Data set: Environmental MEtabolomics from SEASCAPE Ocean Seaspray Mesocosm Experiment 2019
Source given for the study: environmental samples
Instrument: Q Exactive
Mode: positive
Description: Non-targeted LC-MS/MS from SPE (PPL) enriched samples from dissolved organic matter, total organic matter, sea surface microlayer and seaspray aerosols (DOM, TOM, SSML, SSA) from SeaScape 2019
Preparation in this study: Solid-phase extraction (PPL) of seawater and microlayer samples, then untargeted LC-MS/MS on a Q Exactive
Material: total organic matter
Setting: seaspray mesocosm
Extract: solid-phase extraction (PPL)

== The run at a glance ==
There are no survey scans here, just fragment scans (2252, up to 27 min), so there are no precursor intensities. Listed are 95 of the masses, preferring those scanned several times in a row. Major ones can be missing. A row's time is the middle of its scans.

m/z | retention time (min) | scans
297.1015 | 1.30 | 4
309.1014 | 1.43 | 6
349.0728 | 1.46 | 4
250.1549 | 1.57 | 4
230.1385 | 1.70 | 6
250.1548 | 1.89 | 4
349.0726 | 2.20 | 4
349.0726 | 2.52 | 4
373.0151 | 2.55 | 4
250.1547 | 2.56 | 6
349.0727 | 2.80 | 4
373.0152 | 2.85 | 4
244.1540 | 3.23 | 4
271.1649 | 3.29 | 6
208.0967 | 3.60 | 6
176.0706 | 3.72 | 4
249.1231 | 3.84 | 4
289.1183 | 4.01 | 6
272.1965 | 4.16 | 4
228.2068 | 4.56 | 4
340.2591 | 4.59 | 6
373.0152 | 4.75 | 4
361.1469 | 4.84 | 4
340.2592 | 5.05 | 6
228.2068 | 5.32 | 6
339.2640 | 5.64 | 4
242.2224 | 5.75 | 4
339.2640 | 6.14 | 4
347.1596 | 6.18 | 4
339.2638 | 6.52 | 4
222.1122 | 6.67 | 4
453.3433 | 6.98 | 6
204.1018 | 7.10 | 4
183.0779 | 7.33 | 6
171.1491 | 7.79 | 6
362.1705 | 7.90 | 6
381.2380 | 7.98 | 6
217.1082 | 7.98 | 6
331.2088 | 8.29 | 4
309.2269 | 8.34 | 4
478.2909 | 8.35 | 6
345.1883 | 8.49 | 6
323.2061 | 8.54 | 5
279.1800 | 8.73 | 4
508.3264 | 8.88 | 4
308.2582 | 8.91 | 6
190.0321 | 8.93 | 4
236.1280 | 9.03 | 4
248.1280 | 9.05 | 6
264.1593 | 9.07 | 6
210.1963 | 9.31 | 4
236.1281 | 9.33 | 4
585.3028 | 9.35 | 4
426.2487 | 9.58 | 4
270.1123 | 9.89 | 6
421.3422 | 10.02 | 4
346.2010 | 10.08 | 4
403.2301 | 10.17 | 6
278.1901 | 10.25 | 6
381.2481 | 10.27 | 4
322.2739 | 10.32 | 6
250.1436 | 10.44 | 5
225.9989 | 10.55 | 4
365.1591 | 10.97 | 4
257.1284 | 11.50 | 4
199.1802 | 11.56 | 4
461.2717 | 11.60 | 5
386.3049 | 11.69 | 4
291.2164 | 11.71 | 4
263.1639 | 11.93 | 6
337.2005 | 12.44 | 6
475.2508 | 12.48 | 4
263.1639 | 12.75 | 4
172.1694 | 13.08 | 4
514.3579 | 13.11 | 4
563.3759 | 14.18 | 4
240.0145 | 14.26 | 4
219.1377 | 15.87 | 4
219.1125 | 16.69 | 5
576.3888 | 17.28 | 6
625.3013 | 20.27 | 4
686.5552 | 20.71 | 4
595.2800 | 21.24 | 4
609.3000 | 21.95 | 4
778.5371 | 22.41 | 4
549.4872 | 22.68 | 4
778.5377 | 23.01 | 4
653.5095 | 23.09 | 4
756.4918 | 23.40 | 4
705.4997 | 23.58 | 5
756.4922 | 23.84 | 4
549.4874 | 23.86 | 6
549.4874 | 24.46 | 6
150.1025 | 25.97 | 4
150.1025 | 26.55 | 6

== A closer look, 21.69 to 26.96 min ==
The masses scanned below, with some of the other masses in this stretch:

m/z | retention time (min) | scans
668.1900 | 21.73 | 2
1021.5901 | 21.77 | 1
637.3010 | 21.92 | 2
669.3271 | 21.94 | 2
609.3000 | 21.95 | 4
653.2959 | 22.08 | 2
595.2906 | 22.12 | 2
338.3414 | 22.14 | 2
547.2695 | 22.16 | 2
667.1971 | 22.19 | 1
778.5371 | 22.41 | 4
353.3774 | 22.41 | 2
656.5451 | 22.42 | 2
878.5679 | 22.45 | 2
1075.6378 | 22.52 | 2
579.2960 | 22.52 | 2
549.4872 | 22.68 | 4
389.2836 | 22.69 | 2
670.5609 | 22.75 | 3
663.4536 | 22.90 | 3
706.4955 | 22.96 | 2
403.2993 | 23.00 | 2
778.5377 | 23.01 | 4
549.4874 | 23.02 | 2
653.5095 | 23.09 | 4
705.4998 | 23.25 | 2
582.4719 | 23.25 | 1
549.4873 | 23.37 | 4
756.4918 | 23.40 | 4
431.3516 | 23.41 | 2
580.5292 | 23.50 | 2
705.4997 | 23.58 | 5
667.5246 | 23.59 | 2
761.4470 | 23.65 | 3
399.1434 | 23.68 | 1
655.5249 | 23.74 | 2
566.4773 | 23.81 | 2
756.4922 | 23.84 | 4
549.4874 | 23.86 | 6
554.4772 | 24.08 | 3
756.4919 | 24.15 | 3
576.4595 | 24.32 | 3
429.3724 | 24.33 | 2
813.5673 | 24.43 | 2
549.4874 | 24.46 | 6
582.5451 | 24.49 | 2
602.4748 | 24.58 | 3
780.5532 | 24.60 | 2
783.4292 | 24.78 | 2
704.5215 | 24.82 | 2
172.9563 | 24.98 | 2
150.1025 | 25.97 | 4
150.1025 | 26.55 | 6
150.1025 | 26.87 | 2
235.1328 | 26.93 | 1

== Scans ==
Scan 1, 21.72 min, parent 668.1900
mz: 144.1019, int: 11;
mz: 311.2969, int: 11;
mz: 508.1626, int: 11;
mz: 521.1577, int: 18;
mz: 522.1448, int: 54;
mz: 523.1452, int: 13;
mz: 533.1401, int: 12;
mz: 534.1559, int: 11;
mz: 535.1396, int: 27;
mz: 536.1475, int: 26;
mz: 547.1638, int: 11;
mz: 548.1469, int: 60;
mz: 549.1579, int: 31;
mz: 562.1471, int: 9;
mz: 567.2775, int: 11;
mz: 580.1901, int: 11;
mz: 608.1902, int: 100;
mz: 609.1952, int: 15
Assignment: Losses from the precursor: C5H8O4 to 536.1475. Low-mass fragments fit 144.1019 C7H14NO2+. Tentative formulas, best first: C32H34N3O11S+ 0.12.

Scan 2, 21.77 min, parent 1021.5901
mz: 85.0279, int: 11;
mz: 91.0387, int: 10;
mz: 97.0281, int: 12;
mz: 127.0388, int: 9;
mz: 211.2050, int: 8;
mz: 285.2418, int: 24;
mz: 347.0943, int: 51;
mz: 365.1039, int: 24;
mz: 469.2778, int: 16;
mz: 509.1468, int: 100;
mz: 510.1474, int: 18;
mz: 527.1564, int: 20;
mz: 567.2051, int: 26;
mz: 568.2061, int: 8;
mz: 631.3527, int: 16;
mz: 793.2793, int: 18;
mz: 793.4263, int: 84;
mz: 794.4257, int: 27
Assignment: Low-mass fragments fit 127.0388 C6H7O3+, 97.0281 C5H5O2+, 91.0387 C3H7O3+, 85.0279 C4H5O2+.

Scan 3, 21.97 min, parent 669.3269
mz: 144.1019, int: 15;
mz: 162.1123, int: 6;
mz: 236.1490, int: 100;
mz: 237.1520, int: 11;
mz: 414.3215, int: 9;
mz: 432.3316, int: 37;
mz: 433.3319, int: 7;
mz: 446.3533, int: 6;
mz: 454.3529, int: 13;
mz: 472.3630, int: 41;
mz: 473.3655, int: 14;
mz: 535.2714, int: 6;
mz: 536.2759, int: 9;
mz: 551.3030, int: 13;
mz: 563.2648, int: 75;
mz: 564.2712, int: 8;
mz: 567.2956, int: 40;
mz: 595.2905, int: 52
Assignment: C38H45N4O7+; most likely C38H44N4O7 as [M+H]+. No structure assigned. This scan alone may not settle the call.
Structure candidates for C38H44N4O7 [M+H]+, most likely first: CCc1c(C)c2[nH]c1=Cc1[nH]c3c(c1C)C(=O)C(C)(C(=O)OC)C3=C1NC(=Cc3[nH]c(c(CC(=O)OC)c3C)C=2)C(C)C1CCC(=O)OC 19%; none of these 81%
Fragment ions: 144.1019: C7H14NO2+; 162.1123: C7H16NO3+; 236.1490: C10H22NO5+; 536.2759: C30H38N3O6+ (loss of C8H7NO); 551.3030: C36H41NO4+•; 563.2648: C34H35N4O4+ (loss of C4H10O3); 564.2712: C31H38N3O7+ (loss of C7H7N); 567.2956: C34H39N4O4+ (loss of C4H6O3); 595.2905: C35H39N4O5+ (loss of C3H6O2)

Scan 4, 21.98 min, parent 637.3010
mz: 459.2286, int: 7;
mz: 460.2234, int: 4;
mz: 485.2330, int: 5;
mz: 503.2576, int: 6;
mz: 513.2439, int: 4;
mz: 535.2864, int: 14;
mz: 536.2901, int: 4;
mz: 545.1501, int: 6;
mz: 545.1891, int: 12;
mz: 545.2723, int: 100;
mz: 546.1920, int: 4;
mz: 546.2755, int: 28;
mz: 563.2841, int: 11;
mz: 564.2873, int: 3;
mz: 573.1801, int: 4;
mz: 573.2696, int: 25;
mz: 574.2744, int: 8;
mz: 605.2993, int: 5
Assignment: Ion formula probably C37H41N4O6+. This scan alone may not settle the call.

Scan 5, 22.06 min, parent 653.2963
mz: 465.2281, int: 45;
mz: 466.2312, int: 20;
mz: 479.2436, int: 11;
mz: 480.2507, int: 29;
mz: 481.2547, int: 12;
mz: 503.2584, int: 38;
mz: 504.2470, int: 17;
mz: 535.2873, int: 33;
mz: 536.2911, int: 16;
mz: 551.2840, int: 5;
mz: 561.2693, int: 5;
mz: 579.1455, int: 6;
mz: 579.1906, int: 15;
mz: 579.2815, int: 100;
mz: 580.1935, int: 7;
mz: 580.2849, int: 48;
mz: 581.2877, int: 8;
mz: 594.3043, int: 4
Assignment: Ion formula probably C37H41N4O7+. This scan alone may not settle the call.

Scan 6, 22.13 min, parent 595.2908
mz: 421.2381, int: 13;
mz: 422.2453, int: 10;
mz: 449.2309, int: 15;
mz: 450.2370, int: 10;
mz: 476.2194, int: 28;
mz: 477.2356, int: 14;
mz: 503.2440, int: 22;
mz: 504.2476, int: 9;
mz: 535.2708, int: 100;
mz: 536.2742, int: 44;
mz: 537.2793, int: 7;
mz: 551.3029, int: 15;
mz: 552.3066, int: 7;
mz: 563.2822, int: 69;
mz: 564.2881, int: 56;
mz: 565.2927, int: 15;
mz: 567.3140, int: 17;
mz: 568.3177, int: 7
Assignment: Ion formula probably C35H39N4O5+.

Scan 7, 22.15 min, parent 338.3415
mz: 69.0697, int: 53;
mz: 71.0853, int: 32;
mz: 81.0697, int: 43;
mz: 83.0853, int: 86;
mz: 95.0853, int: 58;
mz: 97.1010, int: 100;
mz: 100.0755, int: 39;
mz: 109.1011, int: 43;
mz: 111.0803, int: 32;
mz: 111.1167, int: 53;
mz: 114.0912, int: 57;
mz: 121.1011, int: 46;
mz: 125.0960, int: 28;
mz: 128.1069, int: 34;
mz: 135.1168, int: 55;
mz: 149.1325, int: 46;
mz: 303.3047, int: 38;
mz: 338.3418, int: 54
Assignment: C22H44NO+; most likely C22H43NO as [M+H]+. No structure assigned.
Fragment ions: 69.0697: C5H9+; 71.0853: C5H11+; 81.0697: C6H9+; 83.0853: C6H11+; 95.0853: C7H11+; 97.1010: C7H13+; 100.0755: C5H10NO+; 109.1011: C8H13+; 111.0803: C7H11O+; 111.1167: C8H15+; 114.0912: C6H12NO+; 121.1011: C9H13+; 125.0960: C8H13O+; 128.1069: C7H14NO+; 135.1168: C10H15+; 149.1325: C11H17+; 303.3047: C22H39+ (loss of H2O + NH3); 338.3418: C22H44NO+ precursor

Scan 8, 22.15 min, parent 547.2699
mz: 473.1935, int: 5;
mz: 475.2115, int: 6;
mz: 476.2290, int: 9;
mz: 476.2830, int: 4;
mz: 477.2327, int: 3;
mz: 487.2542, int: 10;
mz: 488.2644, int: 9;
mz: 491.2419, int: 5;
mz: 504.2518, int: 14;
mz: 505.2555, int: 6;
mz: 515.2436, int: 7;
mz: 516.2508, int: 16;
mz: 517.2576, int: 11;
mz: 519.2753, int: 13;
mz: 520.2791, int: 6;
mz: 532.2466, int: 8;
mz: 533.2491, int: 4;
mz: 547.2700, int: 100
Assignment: Ion formula probably C34H35N4O3+.

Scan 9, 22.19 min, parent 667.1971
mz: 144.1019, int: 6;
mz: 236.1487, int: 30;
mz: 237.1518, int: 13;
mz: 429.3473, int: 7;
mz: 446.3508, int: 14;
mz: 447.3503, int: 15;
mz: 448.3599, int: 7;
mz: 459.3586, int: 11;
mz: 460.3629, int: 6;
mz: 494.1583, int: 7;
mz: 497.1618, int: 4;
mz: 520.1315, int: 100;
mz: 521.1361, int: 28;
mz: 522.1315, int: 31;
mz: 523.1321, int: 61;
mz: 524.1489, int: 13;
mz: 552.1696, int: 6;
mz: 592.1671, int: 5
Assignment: Tentative formulas, best first: C29H35N2O16+ 0.55. Assuming C29H35N2O16+: assigned product ions: 592.1671 C27H30NO14+, 552.1696 C25H30NO13+, 497.1618 C18H29N2O14+, 236.1487 C10H22NO5+, 144.1019 C7H14NO2+.

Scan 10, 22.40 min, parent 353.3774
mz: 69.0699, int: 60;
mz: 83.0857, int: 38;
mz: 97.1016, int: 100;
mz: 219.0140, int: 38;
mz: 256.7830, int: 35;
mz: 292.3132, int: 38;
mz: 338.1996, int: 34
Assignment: A weak lead: FOH 24:1, C24H48O, [M+H]+.
Fragment ions: 69.0699: C5H9+; 83.0857: C6H11+; 97.1016: C7H13+

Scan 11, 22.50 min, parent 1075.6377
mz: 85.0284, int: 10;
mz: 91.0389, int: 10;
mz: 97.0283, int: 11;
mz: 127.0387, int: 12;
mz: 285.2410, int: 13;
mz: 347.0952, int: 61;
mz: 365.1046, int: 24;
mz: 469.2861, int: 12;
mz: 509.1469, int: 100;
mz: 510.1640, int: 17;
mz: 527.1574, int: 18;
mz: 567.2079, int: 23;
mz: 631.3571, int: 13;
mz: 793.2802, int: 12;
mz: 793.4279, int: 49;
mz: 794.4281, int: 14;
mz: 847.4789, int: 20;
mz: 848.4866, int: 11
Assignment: Low-mass fragments fit 127.0387 C6H7O3+, 97.0283 C5H5O2+, 91.0389 C3H7O3+, 85.0284 C4H5O2+.

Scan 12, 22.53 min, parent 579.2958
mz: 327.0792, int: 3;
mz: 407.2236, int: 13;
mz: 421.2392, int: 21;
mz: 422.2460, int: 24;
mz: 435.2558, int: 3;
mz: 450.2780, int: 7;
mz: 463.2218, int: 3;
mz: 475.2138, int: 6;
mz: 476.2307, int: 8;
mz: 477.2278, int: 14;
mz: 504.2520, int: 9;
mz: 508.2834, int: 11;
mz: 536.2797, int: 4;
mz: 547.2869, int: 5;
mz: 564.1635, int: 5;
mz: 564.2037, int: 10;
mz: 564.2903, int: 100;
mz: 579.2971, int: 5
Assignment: Ion formula C35H39N4O4+; adduct and structure open. This scan alone may not settle the call.

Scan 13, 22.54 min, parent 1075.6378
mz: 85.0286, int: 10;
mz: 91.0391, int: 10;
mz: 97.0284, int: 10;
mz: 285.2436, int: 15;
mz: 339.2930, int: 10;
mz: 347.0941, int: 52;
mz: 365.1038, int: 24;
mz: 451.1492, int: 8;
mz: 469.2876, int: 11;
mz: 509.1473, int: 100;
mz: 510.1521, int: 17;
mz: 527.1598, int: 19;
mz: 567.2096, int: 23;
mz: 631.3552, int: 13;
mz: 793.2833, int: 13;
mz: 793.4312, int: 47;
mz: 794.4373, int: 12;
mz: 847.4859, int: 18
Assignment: Low-mass fragments fit 97.0284 C5H5O2+, 91.0391 C3H7O3+, 85.0286 C4H5O2+.

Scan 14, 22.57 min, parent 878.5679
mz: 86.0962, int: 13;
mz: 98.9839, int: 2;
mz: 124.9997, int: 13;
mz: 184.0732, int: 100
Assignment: Likely the lipid PC 44:12 (C52H80NO8P, [M+H]+).
Fragment ions: 86.0962: C5H12N+; 124.9997: C2H6O4P+; 184.0732: C5H15NO4P+

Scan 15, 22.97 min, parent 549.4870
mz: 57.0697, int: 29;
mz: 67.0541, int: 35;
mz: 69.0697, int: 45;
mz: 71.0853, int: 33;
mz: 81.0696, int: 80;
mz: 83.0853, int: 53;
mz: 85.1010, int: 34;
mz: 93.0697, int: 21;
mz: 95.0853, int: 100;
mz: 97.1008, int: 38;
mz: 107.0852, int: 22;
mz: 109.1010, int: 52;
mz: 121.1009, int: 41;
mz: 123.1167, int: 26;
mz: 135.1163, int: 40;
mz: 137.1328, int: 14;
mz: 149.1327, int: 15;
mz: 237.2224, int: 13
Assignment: C35H65O4+; most likely C35H66O5 as [M+H-H2O]+. No structure assigned.
Fragment ions: 57.0697: C4H9+; 67.0541: C5H7+; 69.0697: C5H9+; 71.0853: C5H11+; 81.0696: C6H9+; 83.0853: C6H11+; 85.1010: C6H13+; 93.0697: C7H9+; 95.0853: C7H11+; 97.1008: C7H13+; 107.0852: C8H11+; 109.1010: C8H13+; 121.1009: C9H13+; 123.1167: C9H15+; 135.1163: C10H15+; 137.1328: C10H17+; 149.1327: C11H17+

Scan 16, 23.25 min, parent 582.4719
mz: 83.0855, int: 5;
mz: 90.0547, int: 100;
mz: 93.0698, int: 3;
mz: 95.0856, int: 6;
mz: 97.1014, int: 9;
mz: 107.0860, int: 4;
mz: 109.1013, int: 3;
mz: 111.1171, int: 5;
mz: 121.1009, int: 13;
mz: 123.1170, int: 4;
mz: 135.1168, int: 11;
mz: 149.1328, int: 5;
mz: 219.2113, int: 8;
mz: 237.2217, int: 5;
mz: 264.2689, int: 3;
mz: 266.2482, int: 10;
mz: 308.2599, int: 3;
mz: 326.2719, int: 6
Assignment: C34H64NO6+; most likely C34H63NO6 as [M+H]+. No structure assigned.
Fragment ions: 83.0855: C6H11+; 90.0547: C3H8NO2+; 95.0856: C7H11+; 97.1014: C7H13+; 107.0860: C8H11+; 111.1171: C8H15+; 121.1009: C9H13+; 135.1168: C10H15+; 149.1328: C11H17+; 219.2113: C16H27+; 237.2217: C16H29O+; 266.2482: C17H32NO+

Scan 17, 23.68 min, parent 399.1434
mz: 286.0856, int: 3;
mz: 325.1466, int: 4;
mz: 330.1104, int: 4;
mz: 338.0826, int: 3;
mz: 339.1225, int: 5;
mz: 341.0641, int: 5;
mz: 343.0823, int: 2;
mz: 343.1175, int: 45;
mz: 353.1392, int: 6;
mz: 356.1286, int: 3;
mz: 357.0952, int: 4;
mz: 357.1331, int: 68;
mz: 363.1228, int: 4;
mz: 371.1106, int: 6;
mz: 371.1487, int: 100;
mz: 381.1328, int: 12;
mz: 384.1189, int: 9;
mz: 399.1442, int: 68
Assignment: C22H23O7+; most likely C22H22O7 as [M+H]+. No structure assigned.
Fragment ions: 339.1225: C20H19O5+ (loss of C2H4O2); 343.1175: C19H19O6+ (loss of C3H4O); 357.1331: C20H21O6+ (loss of C2H2O); 363.1228: C22H19O5+ (loss of 2 H2O); 371.1487: C21H23O6+ (loss of CO); 381.1328: C22H21O6+ (loss of H2O); 399.1442: C22H23O7+ precursor

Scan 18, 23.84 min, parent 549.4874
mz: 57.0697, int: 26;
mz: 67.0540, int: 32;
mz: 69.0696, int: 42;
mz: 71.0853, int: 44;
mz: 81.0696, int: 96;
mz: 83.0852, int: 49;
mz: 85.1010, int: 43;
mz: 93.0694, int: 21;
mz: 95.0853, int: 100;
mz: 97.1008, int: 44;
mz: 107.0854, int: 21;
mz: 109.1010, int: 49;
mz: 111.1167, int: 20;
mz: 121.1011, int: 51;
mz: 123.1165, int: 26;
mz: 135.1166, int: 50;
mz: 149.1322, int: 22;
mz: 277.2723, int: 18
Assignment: C35H65O4+; most likely C35H66O5 as [M+H-H2O]+. No structure assigned.
Fragment ions: 57.0697: C4H9+; 67.0540: C5H7+; 69.0696: C5H9+; 71.0853: C5H11+; 81.0696: C6H9+; 83.0852: C6H11+; 85.1010: C6H13+; 93.0694: C7H9+; 95.0853: C7H11+; 97.1008: C7H13+; 107.0854: C8H11+; 109.1010: C8H13+; 111.1167: C8H15+; 121.1011: C9H13+; 123.1165: C9H15+; 135.1166: C10H15+; 149.1322: C11H17+

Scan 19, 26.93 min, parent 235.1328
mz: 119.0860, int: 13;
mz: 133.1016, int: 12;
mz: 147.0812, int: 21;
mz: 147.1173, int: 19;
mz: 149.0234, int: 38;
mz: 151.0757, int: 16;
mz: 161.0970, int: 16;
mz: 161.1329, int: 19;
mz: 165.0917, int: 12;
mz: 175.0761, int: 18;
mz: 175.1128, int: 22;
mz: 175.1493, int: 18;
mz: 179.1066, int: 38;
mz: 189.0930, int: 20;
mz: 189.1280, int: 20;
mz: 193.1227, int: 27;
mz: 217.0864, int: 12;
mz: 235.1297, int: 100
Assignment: Losses from the precursor: C2H2O to 193.1227, CH2O2 to 189.1280, C2H4O2 to 175.1128, C2H2O3 to 161.1329. Tentative formulas, best first: C14H19O3+ 0.45.

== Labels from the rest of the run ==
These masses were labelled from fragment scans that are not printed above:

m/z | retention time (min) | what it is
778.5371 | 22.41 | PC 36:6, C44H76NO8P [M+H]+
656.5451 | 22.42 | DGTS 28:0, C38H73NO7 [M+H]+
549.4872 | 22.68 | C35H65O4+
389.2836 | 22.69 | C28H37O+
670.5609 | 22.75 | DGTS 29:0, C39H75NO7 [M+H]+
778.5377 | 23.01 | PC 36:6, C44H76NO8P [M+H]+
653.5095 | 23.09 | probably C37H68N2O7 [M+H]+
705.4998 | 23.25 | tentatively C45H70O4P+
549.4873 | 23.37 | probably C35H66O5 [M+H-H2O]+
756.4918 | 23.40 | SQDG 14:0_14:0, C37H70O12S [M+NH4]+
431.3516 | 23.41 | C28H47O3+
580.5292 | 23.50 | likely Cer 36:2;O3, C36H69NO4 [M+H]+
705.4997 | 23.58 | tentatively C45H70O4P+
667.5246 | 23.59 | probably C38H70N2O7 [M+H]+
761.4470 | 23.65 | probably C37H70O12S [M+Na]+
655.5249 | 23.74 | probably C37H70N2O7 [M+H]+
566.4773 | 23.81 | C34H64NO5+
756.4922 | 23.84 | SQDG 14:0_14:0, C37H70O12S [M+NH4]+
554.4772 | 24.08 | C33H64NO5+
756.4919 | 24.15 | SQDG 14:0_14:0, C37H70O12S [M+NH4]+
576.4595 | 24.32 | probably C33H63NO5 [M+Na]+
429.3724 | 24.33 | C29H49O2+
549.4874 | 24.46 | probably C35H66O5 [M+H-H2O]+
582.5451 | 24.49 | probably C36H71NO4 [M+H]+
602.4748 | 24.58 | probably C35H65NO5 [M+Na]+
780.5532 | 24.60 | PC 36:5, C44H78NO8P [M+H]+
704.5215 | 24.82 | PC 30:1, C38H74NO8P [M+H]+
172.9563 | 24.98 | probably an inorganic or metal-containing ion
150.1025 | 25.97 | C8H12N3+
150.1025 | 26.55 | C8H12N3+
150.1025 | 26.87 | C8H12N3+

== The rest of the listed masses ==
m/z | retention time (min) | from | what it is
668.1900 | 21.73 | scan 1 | unassigned
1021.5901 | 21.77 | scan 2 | unassigned
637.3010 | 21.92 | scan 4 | tentatively C37H41N4O6+
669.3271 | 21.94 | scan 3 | probably C38H44N4O7 [M+H]+
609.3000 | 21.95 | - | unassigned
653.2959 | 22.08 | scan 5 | tentatively C37H41N4O7+
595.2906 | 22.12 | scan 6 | tentatively C35H39N4O5+
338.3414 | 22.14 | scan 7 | probably C22H43NO [M+H]+
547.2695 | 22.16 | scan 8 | tentatively C34H35N4O3+
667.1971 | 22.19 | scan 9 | unassigned
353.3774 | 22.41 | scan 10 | tentatively FOH 24:1, C24H48O [M+H]+
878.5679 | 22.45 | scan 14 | likely PC 44:12, C52H80NO8P [M+H]+
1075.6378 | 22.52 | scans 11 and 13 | unassigned
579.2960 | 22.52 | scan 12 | probably C35H39N4O4+
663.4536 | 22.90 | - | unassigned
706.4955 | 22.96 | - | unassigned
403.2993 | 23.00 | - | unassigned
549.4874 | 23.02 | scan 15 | probably C35H66O5 [M+H-H2O]+
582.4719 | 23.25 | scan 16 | probably C34H63NO6 [M+H]+
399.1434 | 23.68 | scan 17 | probably C22H22O7 [M+H]+
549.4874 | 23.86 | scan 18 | probably C35H66O5 [M+H-H2O]+
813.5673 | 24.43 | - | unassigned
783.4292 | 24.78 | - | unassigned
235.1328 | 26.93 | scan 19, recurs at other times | unassigned (perhaps background, or a peak's tail)